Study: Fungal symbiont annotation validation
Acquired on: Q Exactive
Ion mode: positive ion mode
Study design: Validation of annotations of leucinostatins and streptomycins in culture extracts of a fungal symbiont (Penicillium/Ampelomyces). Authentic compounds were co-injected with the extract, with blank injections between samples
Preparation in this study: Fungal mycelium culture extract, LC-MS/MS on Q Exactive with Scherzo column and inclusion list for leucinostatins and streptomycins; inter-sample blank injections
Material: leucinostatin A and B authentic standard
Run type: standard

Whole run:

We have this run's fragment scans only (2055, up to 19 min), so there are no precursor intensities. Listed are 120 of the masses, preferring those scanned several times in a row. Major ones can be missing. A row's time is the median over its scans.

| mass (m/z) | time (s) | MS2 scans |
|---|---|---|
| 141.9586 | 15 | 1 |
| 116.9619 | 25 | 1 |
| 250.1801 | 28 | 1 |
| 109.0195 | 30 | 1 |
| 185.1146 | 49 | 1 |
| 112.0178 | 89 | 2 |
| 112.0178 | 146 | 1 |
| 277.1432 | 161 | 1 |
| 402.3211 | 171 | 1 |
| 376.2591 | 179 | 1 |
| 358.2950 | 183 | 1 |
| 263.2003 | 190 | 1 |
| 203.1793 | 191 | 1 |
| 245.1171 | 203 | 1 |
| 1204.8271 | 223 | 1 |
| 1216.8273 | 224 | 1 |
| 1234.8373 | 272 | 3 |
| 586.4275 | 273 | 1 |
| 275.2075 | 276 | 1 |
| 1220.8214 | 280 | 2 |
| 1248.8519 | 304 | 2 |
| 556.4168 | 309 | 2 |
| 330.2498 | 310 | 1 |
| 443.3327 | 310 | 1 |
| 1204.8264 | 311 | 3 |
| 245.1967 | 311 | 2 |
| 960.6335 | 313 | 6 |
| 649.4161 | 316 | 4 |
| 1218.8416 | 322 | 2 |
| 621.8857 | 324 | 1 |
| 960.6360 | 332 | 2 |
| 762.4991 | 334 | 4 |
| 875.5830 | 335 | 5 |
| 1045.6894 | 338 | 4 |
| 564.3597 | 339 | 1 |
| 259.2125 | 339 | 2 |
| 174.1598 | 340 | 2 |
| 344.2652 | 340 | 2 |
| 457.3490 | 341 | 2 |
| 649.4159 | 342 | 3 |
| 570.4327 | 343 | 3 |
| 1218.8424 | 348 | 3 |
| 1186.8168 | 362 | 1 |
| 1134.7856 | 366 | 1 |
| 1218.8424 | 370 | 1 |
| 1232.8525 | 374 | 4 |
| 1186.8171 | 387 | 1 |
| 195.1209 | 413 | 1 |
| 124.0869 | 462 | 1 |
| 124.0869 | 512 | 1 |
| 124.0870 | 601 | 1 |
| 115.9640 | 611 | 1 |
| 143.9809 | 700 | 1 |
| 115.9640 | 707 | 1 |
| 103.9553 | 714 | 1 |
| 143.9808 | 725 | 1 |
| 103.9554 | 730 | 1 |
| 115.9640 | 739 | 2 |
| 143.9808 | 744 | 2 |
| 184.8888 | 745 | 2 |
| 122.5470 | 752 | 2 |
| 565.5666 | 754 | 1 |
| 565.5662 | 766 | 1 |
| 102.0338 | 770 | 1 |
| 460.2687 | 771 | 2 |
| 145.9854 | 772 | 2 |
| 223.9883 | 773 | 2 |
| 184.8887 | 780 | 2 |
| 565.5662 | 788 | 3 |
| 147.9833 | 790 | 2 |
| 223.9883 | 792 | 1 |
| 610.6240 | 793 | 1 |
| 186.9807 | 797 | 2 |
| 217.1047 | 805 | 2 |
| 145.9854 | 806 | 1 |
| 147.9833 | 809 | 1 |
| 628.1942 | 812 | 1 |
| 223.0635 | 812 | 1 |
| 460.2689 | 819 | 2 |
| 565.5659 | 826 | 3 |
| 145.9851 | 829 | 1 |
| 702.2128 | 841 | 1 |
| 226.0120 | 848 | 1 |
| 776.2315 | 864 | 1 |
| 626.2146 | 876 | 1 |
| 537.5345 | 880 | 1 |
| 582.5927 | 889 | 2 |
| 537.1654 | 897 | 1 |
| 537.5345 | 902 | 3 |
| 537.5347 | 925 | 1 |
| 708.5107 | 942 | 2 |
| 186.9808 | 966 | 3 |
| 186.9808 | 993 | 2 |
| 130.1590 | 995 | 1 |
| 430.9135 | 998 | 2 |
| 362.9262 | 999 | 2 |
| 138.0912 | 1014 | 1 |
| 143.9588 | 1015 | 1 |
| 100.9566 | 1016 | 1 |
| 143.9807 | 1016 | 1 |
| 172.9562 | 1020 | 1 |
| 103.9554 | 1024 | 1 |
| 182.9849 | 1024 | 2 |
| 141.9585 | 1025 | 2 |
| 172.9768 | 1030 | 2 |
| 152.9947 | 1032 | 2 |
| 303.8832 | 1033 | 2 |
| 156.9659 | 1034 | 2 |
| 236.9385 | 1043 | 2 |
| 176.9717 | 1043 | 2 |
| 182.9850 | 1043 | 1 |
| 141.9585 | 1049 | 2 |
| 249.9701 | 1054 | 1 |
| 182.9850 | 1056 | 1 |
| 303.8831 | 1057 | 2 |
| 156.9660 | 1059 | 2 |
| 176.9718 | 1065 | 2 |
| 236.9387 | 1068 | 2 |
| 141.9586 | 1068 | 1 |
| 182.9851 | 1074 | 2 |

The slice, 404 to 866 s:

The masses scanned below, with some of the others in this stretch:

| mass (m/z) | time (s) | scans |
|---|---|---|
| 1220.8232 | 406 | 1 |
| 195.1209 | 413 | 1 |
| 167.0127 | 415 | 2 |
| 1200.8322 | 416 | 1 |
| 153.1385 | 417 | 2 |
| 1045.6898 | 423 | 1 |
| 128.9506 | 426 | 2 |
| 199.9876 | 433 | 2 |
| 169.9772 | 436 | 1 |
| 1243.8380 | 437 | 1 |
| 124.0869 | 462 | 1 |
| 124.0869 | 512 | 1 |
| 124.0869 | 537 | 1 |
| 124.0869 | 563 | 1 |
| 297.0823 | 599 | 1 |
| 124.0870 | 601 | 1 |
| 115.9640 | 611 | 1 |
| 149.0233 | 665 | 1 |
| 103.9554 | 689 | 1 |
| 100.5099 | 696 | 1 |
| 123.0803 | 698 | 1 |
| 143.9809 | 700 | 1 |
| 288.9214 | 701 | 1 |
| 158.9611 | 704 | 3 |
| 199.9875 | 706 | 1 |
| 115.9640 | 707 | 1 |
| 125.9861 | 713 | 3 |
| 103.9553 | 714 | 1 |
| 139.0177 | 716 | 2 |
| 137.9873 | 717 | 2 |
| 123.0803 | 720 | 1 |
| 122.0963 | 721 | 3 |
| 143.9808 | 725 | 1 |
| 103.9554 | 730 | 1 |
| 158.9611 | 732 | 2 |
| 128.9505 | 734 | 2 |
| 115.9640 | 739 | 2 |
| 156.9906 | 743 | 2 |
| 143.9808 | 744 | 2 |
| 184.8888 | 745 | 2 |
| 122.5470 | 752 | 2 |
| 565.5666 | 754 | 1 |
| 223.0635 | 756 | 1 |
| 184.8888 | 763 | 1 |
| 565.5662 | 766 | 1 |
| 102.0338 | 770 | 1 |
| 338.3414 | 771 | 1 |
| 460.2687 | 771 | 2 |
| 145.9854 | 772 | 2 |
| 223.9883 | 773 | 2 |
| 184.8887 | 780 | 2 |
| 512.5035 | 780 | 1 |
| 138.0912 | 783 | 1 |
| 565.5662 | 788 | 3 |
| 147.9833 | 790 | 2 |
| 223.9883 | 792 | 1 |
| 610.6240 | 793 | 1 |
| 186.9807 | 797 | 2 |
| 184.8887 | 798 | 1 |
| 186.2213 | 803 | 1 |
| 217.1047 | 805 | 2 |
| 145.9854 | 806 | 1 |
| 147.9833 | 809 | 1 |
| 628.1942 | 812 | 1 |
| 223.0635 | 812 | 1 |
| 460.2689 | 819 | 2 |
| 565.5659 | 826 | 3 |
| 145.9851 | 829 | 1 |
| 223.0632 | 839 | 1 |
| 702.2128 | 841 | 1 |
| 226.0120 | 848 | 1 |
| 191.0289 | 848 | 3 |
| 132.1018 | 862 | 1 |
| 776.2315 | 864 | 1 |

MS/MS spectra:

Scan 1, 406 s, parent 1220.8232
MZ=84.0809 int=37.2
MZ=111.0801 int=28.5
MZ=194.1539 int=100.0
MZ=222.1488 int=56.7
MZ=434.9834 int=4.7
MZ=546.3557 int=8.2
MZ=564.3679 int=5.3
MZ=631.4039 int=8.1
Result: Ion formula C61H110N11O14+; adduct and structure open. Class: Peptidomimetics.
Fragment ions: 84.0809 = C5H10N+ | 111.0801 = C7H11O+ | 194.1539 = C12H20NO+ | 222.1488 = C13H20NO2+

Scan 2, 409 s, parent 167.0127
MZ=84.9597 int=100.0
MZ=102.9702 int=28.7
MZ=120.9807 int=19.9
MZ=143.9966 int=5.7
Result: Likely inorganic or metal-containing ion.

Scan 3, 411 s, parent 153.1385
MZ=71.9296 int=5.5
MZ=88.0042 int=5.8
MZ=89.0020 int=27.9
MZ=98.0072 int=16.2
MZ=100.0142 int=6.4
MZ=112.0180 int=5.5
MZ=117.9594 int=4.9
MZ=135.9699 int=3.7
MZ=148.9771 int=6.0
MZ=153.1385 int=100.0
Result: Best ion formula, uncertain: C9H17N2+. This spectrum alone may not be enough to confirm it.

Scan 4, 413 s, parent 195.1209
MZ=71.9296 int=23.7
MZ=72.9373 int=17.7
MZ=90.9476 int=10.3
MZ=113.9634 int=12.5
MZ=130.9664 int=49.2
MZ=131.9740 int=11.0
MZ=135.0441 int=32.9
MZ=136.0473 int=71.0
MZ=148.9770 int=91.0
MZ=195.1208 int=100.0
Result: Ion formula C11H16NO2+; adduct and structure open. What was isolated is the M+1 isotope of that ion.

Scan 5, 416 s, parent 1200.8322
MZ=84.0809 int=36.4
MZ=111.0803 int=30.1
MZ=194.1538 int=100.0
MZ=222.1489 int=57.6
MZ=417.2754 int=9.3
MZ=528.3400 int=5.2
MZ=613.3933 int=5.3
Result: [M+H]+ of C62H109N11O12; a weak lead is CCC(=O)C=CCC(C)CC(NC(=O)C1CC(C)CN1C(=O)C=CC(C)CC)C(=O)NC(C(=O)NC(C)(C)C(=O)NC(CC(C)C)C(=O)NC(CC(C)C)C(=O)NC(C)(C)C(=O)NC(C)(C)C(=O)NCCC(=O)NC(C)CN(C)C)C(O)C(C)C or something close to it. Class: Peptidomimetics.
Fragment ions: 84.0809 = C5H10N+ | 111.0803 = C7H11O+ | 194.1538 = C12H20NO+ | 222.1489 = C13H20NO2+
Structure candidates, most likely first: CCC(=O)C=CCC(C)CC(NC(=O)C1CC(C)CN1C(=O)C=CC(C)CC)C(=O)NC(C(=O)NC(C)(C)C(=O)NC(CC(C)C)C(=O)NC(CC(C)C)C(=O)NC(C)(C)C(=O)NC(C)(C)C(=O)NCCC(=O)NC(C)CN(C)C)C(O)C(C)C as [M+H]+ 0.42 | Leucinostatin A, CCC(=O)CC(O)CC(C)CC(NC(=O)C1CC(C)CN1C(=O)C=CC(C)CC)C(=O)NC(C(=O)NC(C)(C)C(=O)NC(CC(C)C)C(=O)NC(CC(C)C)C(=O)NC(C)(C)C(=O)NC(C)(C)C(=O)NCCC(=O)NC(C)CN(C)C)C(O)C(C)C as [M+H-H2O]+ 0.05 | something else 0.53

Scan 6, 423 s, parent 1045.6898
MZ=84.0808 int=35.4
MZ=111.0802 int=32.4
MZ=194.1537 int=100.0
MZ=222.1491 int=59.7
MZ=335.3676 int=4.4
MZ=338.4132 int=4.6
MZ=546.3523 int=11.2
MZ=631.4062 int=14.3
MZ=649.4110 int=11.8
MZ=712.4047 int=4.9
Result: Unknown.

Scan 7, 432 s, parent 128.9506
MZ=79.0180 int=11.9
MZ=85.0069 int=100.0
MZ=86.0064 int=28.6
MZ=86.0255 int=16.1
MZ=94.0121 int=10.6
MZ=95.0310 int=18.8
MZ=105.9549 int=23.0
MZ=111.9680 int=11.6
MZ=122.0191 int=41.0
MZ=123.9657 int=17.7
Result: Unassigned.

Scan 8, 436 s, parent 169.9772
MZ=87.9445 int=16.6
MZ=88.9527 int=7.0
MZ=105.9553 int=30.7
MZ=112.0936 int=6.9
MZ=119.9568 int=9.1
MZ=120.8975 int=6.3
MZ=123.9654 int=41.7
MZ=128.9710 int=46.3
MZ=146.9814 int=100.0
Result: Likely inorganic or metal-containing ion.

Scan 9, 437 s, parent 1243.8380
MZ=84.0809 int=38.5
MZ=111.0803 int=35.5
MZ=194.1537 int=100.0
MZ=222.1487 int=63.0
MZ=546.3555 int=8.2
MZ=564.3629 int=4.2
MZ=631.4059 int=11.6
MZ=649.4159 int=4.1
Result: No confident match or formula.

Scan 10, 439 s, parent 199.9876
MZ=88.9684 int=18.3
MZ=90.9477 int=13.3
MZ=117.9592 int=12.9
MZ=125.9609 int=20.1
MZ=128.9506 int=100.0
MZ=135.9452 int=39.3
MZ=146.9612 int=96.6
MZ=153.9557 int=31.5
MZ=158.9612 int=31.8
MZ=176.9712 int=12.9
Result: Likely inorganic or metal-containing ion.

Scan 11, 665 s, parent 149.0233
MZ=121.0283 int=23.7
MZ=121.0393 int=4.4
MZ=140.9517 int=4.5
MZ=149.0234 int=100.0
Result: Ion formula C8H5O3+; adduct and structure open.
Fragment ions: 121.0283 = C7H5O2+ | 149.0234 = C8H5O3+ (precursor)

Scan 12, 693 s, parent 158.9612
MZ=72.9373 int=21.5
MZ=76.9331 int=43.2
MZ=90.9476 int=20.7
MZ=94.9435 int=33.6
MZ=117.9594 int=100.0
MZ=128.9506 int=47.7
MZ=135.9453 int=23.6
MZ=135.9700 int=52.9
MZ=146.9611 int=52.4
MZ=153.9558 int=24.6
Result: Likely inorganic or metal-containing ion.

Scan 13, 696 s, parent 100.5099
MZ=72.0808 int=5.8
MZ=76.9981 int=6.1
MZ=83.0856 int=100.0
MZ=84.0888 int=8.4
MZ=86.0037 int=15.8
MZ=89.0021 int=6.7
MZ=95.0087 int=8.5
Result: Not annotated.

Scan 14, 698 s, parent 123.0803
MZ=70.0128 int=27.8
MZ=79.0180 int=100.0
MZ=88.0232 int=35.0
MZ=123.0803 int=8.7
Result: Ion C8H11O+, likely [M+H]+ of C8H10O; structure open.
Fragment ions: 79.0180 = C5H3O+ | 123.0803 = C8H11O+ (precursor)
Structure candidates for C8H10O [M+H]+, most likely first: 4-Methylbenzyl alcohol, Cc1ccc(CO)cc1 0.28 | something else 0.72

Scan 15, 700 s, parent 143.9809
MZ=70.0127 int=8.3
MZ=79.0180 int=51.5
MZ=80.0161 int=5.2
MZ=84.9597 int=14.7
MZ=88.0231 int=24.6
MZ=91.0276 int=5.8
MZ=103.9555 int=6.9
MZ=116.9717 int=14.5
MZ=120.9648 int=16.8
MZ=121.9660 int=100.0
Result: Likely inorganic or metal-containing ion.

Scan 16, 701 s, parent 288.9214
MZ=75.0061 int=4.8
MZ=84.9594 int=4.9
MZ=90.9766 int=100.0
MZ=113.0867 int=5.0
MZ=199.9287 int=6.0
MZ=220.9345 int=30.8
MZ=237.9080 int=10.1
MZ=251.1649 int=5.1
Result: Likely inorganic or metal-containing ion.

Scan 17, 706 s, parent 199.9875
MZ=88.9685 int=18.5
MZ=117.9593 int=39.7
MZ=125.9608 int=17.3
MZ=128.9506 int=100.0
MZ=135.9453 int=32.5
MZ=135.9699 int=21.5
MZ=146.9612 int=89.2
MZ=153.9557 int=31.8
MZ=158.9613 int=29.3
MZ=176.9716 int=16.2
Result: Likely inorganic or metal-containing ion.

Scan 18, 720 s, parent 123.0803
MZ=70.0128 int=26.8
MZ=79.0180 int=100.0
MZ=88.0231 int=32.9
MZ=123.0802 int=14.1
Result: Ion C8H11O+, likely [M+H]+ of C8H10O; structure open.
Fragment ions: 79.0180 = C5H3O+ | 123.0802 = C8H11O+ (precursor)

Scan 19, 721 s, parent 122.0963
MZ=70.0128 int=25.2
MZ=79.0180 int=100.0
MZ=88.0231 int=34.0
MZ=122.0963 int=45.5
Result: Best ion formula, uncertain: C8H12N+. Some main peaks are unassigned, so the spectrum may be mixed.

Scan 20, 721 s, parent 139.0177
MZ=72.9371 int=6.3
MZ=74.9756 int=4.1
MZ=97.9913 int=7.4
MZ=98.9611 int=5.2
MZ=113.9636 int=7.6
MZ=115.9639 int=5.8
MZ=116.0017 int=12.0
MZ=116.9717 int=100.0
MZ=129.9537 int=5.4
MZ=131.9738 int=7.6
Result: Likely inorganic or metal-containing ion.

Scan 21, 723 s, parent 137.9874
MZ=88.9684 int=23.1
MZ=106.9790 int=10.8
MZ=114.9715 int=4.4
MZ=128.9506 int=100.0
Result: Likely inorganic or metal-containing ion.

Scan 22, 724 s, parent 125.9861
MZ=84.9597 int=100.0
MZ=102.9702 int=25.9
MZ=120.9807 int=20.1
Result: Probably not a sample metabolite as such: calcium adduct ion, CaC3H4NO2+.

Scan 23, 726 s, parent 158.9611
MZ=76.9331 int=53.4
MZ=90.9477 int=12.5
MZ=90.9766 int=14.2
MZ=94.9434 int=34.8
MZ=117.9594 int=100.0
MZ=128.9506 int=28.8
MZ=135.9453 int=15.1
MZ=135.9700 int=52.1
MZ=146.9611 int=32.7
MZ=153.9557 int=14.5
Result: Likely inorganic or metal-containing ion.

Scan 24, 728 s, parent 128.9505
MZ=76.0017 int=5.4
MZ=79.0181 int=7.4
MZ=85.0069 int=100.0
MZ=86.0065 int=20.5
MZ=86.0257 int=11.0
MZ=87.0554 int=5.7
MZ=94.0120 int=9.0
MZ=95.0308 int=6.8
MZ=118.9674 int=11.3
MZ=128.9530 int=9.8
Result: Not annotated.

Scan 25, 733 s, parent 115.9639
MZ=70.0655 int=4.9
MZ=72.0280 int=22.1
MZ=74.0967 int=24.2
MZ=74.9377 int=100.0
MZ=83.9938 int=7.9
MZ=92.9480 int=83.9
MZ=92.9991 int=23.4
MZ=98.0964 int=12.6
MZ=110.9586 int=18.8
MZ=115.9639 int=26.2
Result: Unknown.

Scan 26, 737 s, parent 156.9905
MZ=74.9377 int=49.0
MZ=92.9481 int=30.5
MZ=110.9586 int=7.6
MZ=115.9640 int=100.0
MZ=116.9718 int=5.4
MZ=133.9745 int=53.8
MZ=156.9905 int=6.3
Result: Likely inorganic or metal-containing ion.

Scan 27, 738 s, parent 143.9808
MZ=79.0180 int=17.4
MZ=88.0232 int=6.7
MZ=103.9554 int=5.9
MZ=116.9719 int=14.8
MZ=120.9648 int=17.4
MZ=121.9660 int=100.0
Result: Likely inorganic or metal-containing ion.

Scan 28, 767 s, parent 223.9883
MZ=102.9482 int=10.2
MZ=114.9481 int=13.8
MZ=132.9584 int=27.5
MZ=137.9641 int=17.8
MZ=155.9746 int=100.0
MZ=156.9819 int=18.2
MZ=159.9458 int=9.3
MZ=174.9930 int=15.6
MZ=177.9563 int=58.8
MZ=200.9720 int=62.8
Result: Likely inorganic or metal-containing ion.

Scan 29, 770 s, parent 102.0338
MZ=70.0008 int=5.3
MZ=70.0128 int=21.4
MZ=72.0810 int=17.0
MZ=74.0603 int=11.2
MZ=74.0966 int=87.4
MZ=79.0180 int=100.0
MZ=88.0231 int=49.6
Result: Unassigned.

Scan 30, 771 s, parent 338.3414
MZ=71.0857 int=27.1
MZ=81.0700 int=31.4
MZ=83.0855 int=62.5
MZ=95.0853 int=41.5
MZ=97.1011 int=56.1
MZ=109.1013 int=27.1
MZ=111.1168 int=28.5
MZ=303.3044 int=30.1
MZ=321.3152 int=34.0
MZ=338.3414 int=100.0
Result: Ion C22H44NO+, likely [M+H]+ of C22H43NO; structure open. Class: Fatty Acyls.
Fragment ions: 71.0857 = C5H11+ | 81.0700 = C6H9+ | 83.0855 = C6H11+ | 95.0853 = C7H11+ | 97.1011 = C7H13+ | 109.1013 = C8H13+ | 111.1168 = C8H15+ | 303.3044 = C22H39+ | 321.3152 = C22H41O+ | 338.3414 = C22H44NO+ (precursor)

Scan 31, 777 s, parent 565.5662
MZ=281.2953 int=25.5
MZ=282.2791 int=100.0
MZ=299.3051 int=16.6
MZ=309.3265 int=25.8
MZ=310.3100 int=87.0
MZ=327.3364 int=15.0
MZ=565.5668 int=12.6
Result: [M+H]+ of C36H72N2O2; a weak lead is N-[2-(hexadecanoylamino)ethyl]octadecanamide, CCCCCCCCCCCCCCCCCC(=O)NCCNC(=O)CCCCCCCCCCCCCCC or something close to it. Class: Fatty Acyls.
Fragment ions: 281.2953 = C18H37N2+ | 282.2791 = C18H36NO+ | 299.3051 = C18H39N2O+ | 309.3265 = C20H41N2+ | 310.3100 = C20H40NO+ | 327.3364 = C20H43N2O+ | 565.5668 = C36H73N2O2+ (precursor)

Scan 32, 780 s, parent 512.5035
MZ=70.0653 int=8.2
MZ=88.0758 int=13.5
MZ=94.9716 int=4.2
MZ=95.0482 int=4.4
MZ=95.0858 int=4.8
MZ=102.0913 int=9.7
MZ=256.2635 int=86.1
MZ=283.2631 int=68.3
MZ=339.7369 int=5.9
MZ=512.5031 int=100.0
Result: Ion formula C32H66NO3+; adduct and structure open.
Fragment ions: 70.0653 = C4H8N+ | 88.0758 = C4H10NO+ | 95.0482 = C6H7O+ | 95.0858 = C7H11+ | 102.0913 = C5H12NO+ | 256.2635 = C16H34NO+ | 283.2631 = C18H35O2+ | 512.5031 = C32H66NO3+ (precursor)

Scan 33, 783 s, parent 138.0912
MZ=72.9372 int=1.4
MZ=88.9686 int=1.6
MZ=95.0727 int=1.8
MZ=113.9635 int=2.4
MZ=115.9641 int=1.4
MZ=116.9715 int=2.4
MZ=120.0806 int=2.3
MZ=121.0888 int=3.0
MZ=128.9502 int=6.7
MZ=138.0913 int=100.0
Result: Ion C8H12NO+, likely [M+H]+ of C8H11NO; structure open.

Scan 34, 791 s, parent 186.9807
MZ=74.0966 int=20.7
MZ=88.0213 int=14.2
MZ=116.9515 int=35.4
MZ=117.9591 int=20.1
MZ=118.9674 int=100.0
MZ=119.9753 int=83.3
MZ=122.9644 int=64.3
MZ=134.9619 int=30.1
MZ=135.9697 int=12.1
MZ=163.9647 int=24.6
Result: Likely inorganic or metal-containing ion.

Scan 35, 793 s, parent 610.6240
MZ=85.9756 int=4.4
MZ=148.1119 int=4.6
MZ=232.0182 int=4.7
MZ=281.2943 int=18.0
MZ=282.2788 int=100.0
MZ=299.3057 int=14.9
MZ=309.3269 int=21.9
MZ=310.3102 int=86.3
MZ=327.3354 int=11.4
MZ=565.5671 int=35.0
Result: Losses from the precursor: C2H7N to 565.5671. Tentative formulas, best first: C38H80N3O2+ 0.80. The first would be C38H79N3O2 as [M+H]+. If C38H80N3O2+: fragments: 565.5671 C36H73N2O2+, 310.3102 C20H40NO+, 309.3269 C20H41N2+, 299.3057 C18H39N2O+, 282.2788 C18H36NO+, 281.2943 C18H37N2+, 148.1119 C10H14N+.

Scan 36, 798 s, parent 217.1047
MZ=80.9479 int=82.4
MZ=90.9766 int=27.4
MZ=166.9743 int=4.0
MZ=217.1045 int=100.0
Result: Likely inorganic or metal-containing ion. This scan alone may not settle the call.

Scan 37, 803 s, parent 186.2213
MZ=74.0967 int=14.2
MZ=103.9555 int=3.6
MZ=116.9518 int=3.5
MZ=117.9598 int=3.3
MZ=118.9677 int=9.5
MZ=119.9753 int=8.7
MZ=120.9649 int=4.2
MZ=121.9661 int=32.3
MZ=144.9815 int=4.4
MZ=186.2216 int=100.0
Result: Best ion formula, uncertain: C12H28N+.

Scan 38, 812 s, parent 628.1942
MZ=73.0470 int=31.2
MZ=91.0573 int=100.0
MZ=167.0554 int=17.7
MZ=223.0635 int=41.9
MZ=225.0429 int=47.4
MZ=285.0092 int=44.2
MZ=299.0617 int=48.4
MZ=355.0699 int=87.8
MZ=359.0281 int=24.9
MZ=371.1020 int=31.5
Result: Likely siloxane background ion.

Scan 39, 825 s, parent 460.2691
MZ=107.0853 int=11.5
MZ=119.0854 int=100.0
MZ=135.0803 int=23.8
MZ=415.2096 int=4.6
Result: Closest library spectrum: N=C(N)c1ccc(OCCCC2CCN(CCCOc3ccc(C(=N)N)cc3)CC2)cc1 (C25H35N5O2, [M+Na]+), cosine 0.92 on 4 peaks; too weak to name it.

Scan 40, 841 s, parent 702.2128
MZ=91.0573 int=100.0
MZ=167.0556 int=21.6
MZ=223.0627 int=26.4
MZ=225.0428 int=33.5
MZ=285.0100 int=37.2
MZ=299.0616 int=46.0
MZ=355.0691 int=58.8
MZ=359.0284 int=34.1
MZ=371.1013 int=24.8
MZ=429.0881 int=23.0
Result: Likely siloxane background ion.

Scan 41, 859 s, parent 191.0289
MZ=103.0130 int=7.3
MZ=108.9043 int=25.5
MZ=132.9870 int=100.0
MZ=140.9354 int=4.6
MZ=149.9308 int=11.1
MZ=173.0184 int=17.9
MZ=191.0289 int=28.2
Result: Likely inorganic or metal-containing ion.

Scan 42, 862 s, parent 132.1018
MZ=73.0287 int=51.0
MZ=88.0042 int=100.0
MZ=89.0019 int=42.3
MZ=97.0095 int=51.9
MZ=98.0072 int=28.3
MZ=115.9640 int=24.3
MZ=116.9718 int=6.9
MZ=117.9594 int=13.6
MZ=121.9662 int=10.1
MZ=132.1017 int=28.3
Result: Ion formula C6H14NO2+; adduct and structure open. Some main peaks are unassigned, so the spectrum may be mixed.

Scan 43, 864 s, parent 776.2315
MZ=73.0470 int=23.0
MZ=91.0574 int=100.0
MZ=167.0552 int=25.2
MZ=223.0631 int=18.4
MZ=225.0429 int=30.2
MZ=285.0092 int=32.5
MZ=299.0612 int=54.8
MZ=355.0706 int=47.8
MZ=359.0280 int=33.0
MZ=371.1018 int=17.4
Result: Likely siloxane background ion.

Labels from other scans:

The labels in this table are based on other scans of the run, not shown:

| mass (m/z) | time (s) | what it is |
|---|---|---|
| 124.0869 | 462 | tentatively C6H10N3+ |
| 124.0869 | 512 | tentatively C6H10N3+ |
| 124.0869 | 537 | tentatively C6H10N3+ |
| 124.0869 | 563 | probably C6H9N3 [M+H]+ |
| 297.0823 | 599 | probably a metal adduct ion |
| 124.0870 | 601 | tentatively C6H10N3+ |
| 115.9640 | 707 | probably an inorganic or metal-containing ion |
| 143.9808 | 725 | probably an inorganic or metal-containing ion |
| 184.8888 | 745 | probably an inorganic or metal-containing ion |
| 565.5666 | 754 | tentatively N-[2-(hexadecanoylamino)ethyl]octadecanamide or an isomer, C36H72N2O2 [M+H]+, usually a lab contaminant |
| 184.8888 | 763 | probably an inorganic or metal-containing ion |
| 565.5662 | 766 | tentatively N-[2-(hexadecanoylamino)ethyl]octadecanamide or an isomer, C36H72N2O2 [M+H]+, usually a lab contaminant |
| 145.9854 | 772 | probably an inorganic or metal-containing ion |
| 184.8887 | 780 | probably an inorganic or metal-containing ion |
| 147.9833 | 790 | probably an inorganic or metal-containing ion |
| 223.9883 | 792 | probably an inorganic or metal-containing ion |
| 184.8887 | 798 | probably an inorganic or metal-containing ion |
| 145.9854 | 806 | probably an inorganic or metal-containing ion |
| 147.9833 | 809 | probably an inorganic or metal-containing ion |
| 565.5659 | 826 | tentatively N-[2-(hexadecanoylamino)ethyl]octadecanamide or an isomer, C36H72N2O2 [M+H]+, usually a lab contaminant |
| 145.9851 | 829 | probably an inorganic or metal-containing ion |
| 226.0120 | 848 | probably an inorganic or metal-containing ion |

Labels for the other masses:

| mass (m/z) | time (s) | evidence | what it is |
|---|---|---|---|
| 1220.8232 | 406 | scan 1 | C61H110N11O14+ |
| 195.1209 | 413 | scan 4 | perhaps an isotope peak of C11H16NO2+ |
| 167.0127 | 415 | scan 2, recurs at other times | probably an inorganic or metal-containing ion (perhaps background, or a peak's tail) |
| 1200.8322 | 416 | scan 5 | tentatively CCC(=O)C=CCC(C)CC(NC(=O)C1CC(C)CN1C(=O)C=CC(C)CC)C(=O)NC(C(=O)NC(C)(C)C(=O)NC(CC(C)C)C(=O)NC(CC(C)C)C(=O)NC(C)(C)C(=O)NC(C)(C)C(=O)NCCC(=O)NC(C)CN(C)C)C(O)C(C)C or an isomer, C62H109N11O12 [M+H]+ |
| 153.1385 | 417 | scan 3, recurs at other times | tentatively C9H17N2+ (perhaps background, or a peak's tail) |
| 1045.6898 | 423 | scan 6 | unknown |
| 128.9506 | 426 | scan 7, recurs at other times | unknown (perhaps background, or a peak's tail) |
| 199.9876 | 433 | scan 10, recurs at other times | probably an inorganic or metal-containing ion (perhaps background, or a peak's tail) |
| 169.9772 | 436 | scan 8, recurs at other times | probably an inorganic or metal-containing ion (perhaps background, or a peak's tail) |
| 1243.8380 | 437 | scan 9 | unknown |
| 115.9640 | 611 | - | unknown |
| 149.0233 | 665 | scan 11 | C8H5O3+ |
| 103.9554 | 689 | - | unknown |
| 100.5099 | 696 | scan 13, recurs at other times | unknown (perhaps background, or a peak's tail) |
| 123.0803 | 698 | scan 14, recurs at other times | probably C8H10O [M+H]+ (perhaps background, or a peak's tail) |
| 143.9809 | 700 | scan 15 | probably an inorganic or metal-containing ion |
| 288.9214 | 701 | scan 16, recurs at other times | probably an inorganic or metal-containing ion (perhaps background, or a peak's tail) |
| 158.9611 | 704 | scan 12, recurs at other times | probably an inorganic or metal-containing ion (perhaps background, or a peak's tail) |
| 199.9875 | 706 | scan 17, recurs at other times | probably an inorganic or metal-containing ion (perhaps background, or a peak's tail) |
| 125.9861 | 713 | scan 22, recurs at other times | probably a calcium adduct ion (perhaps background, or a peak's tail) |
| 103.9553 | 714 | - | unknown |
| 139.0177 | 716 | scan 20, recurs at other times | probably an inorganic or metal-containing ion (perhaps background, or a peak's tail) |
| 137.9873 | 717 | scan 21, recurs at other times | probably an inorganic or metal-containing ion (perhaps background, or a peak's tail) |
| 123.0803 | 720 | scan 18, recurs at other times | probably C8H10O [M+H]+ (perhaps background, or a peak's tail) |
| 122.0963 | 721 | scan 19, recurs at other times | tentatively C8H12N+ (the spectrum may be mixed) (perhaps background, or a peak's tail) |
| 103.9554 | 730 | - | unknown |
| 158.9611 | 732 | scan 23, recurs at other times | probably an inorganic or metal-containing ion (perhaps background, or a peak's tail) |
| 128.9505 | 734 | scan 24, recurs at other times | unknown (perhaps background, or a peak's tail) |
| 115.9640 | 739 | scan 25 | unknown |
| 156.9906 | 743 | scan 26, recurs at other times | probably an inorganic or metal-containing ion (perhaps background, or a peak's tail) |
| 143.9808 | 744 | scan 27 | probably an inorganic or metal-containing ion |
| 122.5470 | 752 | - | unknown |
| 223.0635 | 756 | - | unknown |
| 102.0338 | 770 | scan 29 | unknown |
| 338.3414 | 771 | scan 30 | probably C22H43NO [M+H]+ |
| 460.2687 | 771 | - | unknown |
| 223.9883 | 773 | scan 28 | probably an inorganic or metal-containing ion |
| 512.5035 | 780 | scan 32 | C32H66NO3+ |
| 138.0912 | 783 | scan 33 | probably C8H11NO [M+H]+ |
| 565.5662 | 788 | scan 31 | tentatively N-[2-(hexadecanoylamino)ethyl]octadecanamide or an isomer, C36H72N2O2 [M+H]+, usually a lab contaminant |
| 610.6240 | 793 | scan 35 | unknown |
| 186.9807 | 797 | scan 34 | probably an inorganic or metal-containing ion |
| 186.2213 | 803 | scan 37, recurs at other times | tentatively C12H28N+ (perhaps background, or a peak's tail) |
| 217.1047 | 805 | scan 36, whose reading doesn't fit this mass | unknown |
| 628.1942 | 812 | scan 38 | probably a siloxane background ion |
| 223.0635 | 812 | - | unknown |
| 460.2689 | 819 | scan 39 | unknown |
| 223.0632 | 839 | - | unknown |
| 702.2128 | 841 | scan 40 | probably a siloxane background ion |
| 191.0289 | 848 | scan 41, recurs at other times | probably an inorganic or metal-containing ion (perhaps background, or a peak's tail) |
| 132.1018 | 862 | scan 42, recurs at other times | probably C6H14NO2+ (the spectrum may be mixed) (perhaps background, or a peak's tail) |
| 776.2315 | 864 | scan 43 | probably a siloxane background ion |